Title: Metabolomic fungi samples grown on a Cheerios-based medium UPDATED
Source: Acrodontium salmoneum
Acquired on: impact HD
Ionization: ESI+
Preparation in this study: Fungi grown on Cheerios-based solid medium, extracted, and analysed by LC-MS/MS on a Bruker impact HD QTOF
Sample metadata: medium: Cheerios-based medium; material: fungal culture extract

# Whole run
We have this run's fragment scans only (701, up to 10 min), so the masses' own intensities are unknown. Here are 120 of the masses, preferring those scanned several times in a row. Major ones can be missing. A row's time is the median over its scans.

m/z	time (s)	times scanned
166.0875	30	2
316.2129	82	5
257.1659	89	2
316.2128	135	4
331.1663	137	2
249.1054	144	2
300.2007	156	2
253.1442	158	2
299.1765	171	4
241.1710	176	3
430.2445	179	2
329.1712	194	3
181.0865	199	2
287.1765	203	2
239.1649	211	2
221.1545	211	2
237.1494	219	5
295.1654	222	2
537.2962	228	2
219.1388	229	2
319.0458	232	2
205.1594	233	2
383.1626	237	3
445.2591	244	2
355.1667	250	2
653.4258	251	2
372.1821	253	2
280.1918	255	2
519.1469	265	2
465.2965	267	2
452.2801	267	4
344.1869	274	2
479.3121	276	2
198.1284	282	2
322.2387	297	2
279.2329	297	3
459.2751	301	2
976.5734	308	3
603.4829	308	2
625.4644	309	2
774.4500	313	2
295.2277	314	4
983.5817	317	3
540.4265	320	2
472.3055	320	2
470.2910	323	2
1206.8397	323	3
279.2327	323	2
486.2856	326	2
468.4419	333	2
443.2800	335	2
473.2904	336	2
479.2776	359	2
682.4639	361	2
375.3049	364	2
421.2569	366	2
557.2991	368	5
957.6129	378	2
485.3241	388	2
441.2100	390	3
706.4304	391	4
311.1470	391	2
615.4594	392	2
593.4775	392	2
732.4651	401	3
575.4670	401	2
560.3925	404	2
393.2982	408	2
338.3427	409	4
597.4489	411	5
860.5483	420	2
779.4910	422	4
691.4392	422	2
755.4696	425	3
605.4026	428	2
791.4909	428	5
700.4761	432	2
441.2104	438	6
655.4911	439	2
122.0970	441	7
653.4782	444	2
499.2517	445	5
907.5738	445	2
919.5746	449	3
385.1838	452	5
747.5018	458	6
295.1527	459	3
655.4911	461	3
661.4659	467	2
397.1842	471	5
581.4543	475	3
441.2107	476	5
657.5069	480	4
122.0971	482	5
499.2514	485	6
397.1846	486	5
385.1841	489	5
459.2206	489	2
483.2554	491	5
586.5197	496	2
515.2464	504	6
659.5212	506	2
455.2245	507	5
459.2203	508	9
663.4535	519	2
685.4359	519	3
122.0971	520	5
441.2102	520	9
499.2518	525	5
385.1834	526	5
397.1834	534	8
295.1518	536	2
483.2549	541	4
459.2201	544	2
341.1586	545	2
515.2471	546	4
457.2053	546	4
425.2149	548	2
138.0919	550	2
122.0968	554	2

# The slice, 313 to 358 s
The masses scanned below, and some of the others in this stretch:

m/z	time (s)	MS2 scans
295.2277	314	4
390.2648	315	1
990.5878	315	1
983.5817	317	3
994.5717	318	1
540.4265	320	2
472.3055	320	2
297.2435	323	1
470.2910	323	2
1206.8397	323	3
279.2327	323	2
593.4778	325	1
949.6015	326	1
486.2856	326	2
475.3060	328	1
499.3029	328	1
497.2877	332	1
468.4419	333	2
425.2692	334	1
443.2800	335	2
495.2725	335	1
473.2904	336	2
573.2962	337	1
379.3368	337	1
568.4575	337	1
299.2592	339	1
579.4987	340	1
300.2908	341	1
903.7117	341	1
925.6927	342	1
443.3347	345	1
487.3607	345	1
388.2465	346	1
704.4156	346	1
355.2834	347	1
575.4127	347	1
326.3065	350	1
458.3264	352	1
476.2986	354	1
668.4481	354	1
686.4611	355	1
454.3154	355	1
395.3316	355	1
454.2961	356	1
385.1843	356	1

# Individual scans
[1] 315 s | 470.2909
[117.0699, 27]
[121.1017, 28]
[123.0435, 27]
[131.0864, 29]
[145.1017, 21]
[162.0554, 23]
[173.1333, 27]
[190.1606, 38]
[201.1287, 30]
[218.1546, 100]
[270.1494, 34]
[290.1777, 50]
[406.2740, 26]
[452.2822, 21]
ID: Ion formula probably C28H40NO5+.

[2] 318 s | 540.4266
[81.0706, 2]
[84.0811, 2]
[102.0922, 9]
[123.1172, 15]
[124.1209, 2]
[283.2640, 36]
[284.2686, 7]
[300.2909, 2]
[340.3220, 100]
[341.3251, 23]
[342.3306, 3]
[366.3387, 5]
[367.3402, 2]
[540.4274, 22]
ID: Ion C31H58NO6+, likely [M+H]+ of C31H57NO6; structure open.
Candidates for C31H57NO6 [M+H]+, with the chance of each: CCCCCCCCCCCCCCCC(=O)OCCN1C(C)(C)CC(OC(=O)CCC(=O)O)CC1(C)C (in silico) (0.23); other (0.77)

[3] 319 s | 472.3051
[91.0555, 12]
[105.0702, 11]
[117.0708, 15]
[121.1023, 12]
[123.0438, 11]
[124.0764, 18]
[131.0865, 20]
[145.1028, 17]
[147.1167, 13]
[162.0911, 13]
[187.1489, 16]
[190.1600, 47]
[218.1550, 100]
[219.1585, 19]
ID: By mass alone: 131.0865 C10H11+, 124.0764 C7H10NO+, 121.1023 C9H13+, 117.0708 C9H9+, 105.0702 C8H9+.

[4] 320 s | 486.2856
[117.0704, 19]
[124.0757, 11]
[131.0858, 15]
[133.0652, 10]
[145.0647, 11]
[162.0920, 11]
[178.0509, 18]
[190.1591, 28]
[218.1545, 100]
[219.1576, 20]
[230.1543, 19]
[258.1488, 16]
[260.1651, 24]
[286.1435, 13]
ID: By mass alone: 131.0858 C10H11+, 117.0704 C9H9+.

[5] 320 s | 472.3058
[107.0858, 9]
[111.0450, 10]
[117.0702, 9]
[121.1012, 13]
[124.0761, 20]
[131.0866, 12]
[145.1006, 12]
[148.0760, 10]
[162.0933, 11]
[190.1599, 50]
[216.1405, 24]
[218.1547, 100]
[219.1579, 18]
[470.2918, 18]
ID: By mass alone: 131.0866 C10H11+, 124.0761 C7H10NO+, 121.1012 C9H13+, 117.0702 C9H9+, 111.0450 C6H7O2+.

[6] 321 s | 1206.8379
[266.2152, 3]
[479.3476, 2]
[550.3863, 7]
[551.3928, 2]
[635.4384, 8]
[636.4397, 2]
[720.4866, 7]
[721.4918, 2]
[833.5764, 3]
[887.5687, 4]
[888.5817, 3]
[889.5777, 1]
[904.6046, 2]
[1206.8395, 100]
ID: Unknown.

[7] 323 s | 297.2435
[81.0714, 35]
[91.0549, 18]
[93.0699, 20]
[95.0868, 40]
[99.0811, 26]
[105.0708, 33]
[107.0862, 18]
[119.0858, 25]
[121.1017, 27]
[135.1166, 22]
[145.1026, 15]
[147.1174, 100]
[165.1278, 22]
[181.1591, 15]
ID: The ion is C18H33O3+.

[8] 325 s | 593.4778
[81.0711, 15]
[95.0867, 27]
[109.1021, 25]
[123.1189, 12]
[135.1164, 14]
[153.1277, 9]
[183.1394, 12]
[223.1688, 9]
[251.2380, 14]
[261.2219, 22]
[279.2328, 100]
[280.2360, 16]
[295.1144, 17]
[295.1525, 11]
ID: The ion is C36H65O6+. Class: Fatty Acyls.

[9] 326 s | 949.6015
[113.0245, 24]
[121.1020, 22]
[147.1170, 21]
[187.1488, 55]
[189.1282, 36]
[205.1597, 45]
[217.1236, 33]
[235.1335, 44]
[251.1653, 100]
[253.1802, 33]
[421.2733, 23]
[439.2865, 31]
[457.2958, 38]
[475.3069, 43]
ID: By mass alone: 147.1170 C11H15+, 121.1020 C9H13+, 113.0245 C5H5O3+.

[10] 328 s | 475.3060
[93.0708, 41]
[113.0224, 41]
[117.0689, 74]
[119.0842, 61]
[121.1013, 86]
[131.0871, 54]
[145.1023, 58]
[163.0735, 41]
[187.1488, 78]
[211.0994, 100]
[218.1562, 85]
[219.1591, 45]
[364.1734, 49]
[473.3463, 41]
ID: Ion C28H43O6+, likely [M+H]+ of C28H42O6; structure open.

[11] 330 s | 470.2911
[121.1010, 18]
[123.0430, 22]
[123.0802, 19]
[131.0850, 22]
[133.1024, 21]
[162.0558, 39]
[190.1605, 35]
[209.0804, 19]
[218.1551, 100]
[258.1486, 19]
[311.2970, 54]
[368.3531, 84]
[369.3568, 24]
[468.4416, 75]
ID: Ion formula probably C28H40NO5+.

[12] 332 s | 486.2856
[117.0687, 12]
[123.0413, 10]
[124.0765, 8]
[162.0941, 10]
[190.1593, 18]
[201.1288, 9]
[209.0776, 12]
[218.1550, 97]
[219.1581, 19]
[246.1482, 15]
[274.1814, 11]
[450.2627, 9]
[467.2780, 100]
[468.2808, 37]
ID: By mass alone: 124.0765 C7H10NO+.

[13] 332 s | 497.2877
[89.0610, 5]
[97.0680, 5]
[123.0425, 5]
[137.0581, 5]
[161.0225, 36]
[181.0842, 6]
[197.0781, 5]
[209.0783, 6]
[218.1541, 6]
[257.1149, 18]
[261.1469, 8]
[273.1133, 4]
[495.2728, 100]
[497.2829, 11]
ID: Comes out with scan 10, and the two masses fit one molecule, C28H42O6, as [M+H]+ there and [M+Na]+ here. That would make the ion C28H42NaO6+.

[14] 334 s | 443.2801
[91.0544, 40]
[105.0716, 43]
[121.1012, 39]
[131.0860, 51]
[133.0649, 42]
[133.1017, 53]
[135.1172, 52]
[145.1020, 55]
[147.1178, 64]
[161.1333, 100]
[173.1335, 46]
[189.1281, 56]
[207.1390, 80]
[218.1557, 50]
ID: Ion formula probably C27H39O5+. This scan alone may not settle the call.
Candidates for C27H38O5 [M+H]+, with the chance of each: CCC(=O)OC1CCC2(C)C(CCC3C2CCC2(C)C(c4ccc(=O)oc4)CCC32O)C1 (0.13); other (0.87)

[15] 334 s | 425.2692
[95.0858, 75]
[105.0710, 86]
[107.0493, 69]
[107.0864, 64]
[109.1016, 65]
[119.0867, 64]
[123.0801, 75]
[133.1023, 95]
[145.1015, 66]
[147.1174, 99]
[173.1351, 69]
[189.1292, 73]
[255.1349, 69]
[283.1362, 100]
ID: Ion formula probably C27H37O4+.

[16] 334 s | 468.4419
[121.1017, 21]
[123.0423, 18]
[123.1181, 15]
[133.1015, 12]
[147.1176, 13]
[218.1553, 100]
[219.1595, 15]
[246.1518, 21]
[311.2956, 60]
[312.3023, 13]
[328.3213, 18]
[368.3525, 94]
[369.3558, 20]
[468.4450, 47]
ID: Assigned product ions: 368.3525 C23H46NO2+, 328.3213 C20H42NO2+, 311.2956 C20H39O2+, 147.1176 C11H15+, 123.1181 C9H15+, 121.1017 C9H13+. Ion formula probably C29H58NO3+.

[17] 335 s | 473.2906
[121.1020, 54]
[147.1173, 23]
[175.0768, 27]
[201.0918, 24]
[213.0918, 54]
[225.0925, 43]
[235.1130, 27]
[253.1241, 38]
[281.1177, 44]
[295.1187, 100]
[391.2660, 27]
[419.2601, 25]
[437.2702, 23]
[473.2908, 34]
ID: Ion formula probably C28H41O6+.

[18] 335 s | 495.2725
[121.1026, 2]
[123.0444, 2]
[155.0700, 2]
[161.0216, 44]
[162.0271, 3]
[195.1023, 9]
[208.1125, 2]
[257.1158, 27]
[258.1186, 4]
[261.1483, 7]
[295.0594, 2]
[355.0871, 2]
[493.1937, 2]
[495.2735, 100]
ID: Fragment formulas: 261.1483 C14H22NaO3+, 257.1158 C14H18NaO3+, 195.1023 C11H15O3+, 161.0216 C7H6NaO3+. Ion formula probably C28H40NaO6+.

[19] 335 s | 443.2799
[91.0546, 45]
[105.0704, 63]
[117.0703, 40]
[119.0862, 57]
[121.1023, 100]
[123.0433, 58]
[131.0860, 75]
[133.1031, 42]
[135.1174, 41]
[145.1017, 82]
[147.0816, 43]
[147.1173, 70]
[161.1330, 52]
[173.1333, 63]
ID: Ion formula probably C27H39O5+.
Candidates for C27H38O5 [M+H]+, with the chance of each: CCC(=O)OC1CCC2(C)C(CCC3C2CCC2(C)C(c4ccc(=O)oc4)CCC32O)C1 (0.19); other (0.81)

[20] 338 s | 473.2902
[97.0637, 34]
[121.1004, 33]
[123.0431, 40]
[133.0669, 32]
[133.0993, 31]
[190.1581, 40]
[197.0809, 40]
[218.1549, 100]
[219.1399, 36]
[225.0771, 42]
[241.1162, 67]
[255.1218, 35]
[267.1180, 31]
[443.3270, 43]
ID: Ion formula probably C28H41O6+. This scan alone may not settle the call.

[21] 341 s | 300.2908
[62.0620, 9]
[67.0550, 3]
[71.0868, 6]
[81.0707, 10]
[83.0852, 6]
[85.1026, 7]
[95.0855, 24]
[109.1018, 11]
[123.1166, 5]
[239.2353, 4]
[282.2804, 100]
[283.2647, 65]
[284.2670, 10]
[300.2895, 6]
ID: C18H37NO2, [M+H]+: Palmitoylethanolamide or an isomer (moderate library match). CCCCCCCCCCCCCCCC(=O)NCCO Lipid shorthand: NAE 16:0. Branching and double-bond position are not determined by this spectrum.

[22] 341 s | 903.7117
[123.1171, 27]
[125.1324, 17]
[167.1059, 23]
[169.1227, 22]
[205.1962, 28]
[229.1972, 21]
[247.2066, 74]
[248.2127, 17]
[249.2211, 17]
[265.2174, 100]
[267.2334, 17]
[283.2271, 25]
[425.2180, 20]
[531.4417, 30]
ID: By mass alone: 125.1324 C9H17+, 123.1171 C9H15+.

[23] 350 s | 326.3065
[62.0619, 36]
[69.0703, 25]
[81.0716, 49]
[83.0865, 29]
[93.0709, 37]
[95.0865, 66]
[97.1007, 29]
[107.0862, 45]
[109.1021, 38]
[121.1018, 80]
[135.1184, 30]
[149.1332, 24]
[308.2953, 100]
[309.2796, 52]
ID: Fragment formulas: 308.2953 C20H38NO+, 121.1018 C9H13+, 95.0865 C7H11+. Lipid NAE 18:1 (C20H39NO2, [M+H]+); chains and positions are not fixed.

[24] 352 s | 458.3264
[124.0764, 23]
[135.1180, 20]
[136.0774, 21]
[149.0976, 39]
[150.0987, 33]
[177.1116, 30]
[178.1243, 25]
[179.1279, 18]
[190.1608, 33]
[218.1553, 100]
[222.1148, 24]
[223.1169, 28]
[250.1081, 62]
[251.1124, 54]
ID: By mass alone: 135.1180 C10H15+, 124.0764 C7H10NO+.

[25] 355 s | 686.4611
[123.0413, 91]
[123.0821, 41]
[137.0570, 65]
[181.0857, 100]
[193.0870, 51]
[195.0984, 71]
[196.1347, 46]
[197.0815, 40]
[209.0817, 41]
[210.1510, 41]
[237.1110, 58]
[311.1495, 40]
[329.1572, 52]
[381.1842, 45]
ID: Ion formula probably C35H64N3O10+. This ion alone may not settle the call.

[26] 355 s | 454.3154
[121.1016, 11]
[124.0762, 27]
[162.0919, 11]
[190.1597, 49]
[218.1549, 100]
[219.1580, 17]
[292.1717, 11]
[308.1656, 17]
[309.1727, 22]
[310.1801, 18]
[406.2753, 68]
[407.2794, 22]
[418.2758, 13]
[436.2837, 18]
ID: By mass alone: 124.0762 C7H10NO+, 121.1016 C9H13+.

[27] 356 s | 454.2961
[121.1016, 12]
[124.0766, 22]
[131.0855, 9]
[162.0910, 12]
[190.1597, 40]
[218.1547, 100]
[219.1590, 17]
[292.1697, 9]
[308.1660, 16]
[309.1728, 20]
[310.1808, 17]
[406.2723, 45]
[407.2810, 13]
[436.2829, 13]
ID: Ion formula probably C28H40NO4+.
Candidates for C28H39NO4 [M+H]+, with the chance of each: CCCOc1ccc(N2CCC(OC(=O)CCCCCc3cc(C)c(O)c(C)c3)CC2)cc1 (0.11); CC(C)(O)C1CC(O)C2(CO)C(CCC3(C)C2CCC2Cc4c([nH]c5ccccc45)C23C)O1 (0.06); CC1CCC=C2CC3OC(=O)C(CN(Cc4ccccc4)CC4CCCC4O)C3C(O)C21C (0.03); other (0.80)

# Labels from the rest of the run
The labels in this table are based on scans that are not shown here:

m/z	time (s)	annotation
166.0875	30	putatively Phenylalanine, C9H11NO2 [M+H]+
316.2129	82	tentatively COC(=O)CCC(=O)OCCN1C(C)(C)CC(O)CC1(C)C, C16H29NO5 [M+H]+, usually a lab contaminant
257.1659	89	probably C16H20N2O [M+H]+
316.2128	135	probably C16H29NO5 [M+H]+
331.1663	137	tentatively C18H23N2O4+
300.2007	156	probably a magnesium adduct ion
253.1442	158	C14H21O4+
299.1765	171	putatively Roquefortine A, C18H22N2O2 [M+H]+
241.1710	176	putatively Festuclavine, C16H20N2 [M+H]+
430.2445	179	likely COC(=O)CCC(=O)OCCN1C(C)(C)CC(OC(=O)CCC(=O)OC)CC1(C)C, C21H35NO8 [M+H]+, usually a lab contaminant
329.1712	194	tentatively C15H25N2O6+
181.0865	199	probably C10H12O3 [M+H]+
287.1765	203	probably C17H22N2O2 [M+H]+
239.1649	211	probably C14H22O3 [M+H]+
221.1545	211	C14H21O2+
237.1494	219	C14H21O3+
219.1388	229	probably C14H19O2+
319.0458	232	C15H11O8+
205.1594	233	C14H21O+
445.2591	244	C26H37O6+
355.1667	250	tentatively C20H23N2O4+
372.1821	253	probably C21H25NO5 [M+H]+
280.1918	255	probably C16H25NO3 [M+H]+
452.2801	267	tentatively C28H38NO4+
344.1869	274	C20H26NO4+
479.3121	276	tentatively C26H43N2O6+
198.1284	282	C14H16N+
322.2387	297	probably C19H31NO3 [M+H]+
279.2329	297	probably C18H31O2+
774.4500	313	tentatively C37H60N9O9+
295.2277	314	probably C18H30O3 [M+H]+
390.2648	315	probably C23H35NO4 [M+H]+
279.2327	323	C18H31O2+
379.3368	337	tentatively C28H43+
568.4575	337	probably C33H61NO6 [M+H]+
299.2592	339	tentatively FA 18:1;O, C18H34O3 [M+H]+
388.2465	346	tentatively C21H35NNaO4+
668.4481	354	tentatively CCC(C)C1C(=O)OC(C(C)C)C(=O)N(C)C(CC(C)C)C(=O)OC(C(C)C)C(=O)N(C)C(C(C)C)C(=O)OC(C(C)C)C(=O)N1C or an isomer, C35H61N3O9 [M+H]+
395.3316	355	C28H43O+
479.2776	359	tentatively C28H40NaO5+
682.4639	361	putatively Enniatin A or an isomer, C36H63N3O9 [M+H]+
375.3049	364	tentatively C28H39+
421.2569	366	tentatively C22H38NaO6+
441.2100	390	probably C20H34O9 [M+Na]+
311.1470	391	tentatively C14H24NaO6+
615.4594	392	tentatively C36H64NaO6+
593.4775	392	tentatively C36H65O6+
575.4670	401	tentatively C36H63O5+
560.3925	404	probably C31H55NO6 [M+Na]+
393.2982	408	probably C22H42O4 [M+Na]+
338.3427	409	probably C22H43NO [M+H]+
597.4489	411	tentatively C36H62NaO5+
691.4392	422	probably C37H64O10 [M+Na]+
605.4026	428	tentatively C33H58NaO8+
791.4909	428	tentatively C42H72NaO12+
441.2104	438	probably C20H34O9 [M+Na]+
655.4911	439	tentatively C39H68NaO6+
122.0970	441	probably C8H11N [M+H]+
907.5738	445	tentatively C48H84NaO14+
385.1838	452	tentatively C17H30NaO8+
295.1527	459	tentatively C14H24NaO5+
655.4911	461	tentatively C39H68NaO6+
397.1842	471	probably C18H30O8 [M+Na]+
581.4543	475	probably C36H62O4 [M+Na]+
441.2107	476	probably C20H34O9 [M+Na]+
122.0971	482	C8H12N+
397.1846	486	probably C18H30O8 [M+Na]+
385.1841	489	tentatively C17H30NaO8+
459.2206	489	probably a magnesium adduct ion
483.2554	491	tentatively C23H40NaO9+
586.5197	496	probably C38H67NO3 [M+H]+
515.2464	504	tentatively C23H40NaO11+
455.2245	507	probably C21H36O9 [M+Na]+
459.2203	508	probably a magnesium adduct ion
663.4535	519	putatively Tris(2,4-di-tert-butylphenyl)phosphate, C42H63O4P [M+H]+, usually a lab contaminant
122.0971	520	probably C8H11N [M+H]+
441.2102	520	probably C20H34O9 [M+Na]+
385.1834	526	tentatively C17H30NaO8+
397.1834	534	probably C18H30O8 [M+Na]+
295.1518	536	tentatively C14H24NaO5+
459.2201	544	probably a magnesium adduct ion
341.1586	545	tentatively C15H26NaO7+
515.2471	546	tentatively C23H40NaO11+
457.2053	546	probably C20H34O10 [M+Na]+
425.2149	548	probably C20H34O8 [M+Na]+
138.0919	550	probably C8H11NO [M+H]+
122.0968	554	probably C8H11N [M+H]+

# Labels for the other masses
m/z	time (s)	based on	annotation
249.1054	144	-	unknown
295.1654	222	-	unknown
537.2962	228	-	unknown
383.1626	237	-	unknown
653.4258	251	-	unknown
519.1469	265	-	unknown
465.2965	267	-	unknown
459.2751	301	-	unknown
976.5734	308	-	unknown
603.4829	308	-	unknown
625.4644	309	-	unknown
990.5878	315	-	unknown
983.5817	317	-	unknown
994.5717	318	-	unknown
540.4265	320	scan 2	probably C31H57NO6 [M+H]+
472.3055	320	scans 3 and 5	unknown
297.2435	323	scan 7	C18H33O3+
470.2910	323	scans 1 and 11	tentatively C28H40NO5+
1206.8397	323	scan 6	unknown
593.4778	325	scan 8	C36H65O6+
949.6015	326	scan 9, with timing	probably [2M+H]+ of the molecule that gives 475.3060 (C28H42O6)
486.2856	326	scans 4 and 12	unknown
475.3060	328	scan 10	probably C28H42O6 [M+H]+
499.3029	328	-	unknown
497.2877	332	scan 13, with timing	probably [M+Na]+ of the molecule that gives 475.3060 (C28H42O6)
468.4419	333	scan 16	tentatively C29H58NO3+
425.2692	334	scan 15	tentatively C27H37O4+
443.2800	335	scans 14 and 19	tentatively C27H39O5+
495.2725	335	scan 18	tentatively C28H40NaO6+
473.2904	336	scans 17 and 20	tentatively C28H41O6+
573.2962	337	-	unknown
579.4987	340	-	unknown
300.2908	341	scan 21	tentatively Palmitoylethanolamide or an isomer, C18H37NO2 [M+H]+
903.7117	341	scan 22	unknown
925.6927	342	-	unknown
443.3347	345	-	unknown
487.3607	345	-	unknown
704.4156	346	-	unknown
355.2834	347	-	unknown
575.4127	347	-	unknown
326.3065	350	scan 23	NAE 18:1, C20H39NO2 [M+H]+
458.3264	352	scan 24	unknown
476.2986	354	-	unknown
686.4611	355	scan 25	tentatively C35H64N3O10+
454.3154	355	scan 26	unknown
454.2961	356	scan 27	tentatively C28H40NO4+
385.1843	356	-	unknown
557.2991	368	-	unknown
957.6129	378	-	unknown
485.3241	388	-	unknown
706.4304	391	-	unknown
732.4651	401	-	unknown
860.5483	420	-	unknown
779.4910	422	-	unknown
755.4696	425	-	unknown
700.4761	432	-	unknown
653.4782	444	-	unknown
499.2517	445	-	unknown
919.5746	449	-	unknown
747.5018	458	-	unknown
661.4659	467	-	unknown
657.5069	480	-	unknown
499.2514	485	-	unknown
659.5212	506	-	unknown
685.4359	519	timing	probably [M+Na]+ of the molecule that gives 663.4535 (putatively Tris(2,4-di-tert-butylphenyl)phosphate), usually a lab contaminant
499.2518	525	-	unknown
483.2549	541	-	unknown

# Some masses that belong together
- At 328 s, 3 masses probably come from one molecule, C28H42O6: 475.3060 [M+H]+, 497.2877 [M+Na]+ and 949.6015 [2M+H]+.
- At 519 s, 2 masses probably come from one molecule, putatively Tris(2,4-di-tert-butylphenyl)phosphate (C42H63O4P), usually a lab contaminant: 663.4535 [M+H]+ and 685.4359 [M+Na]+.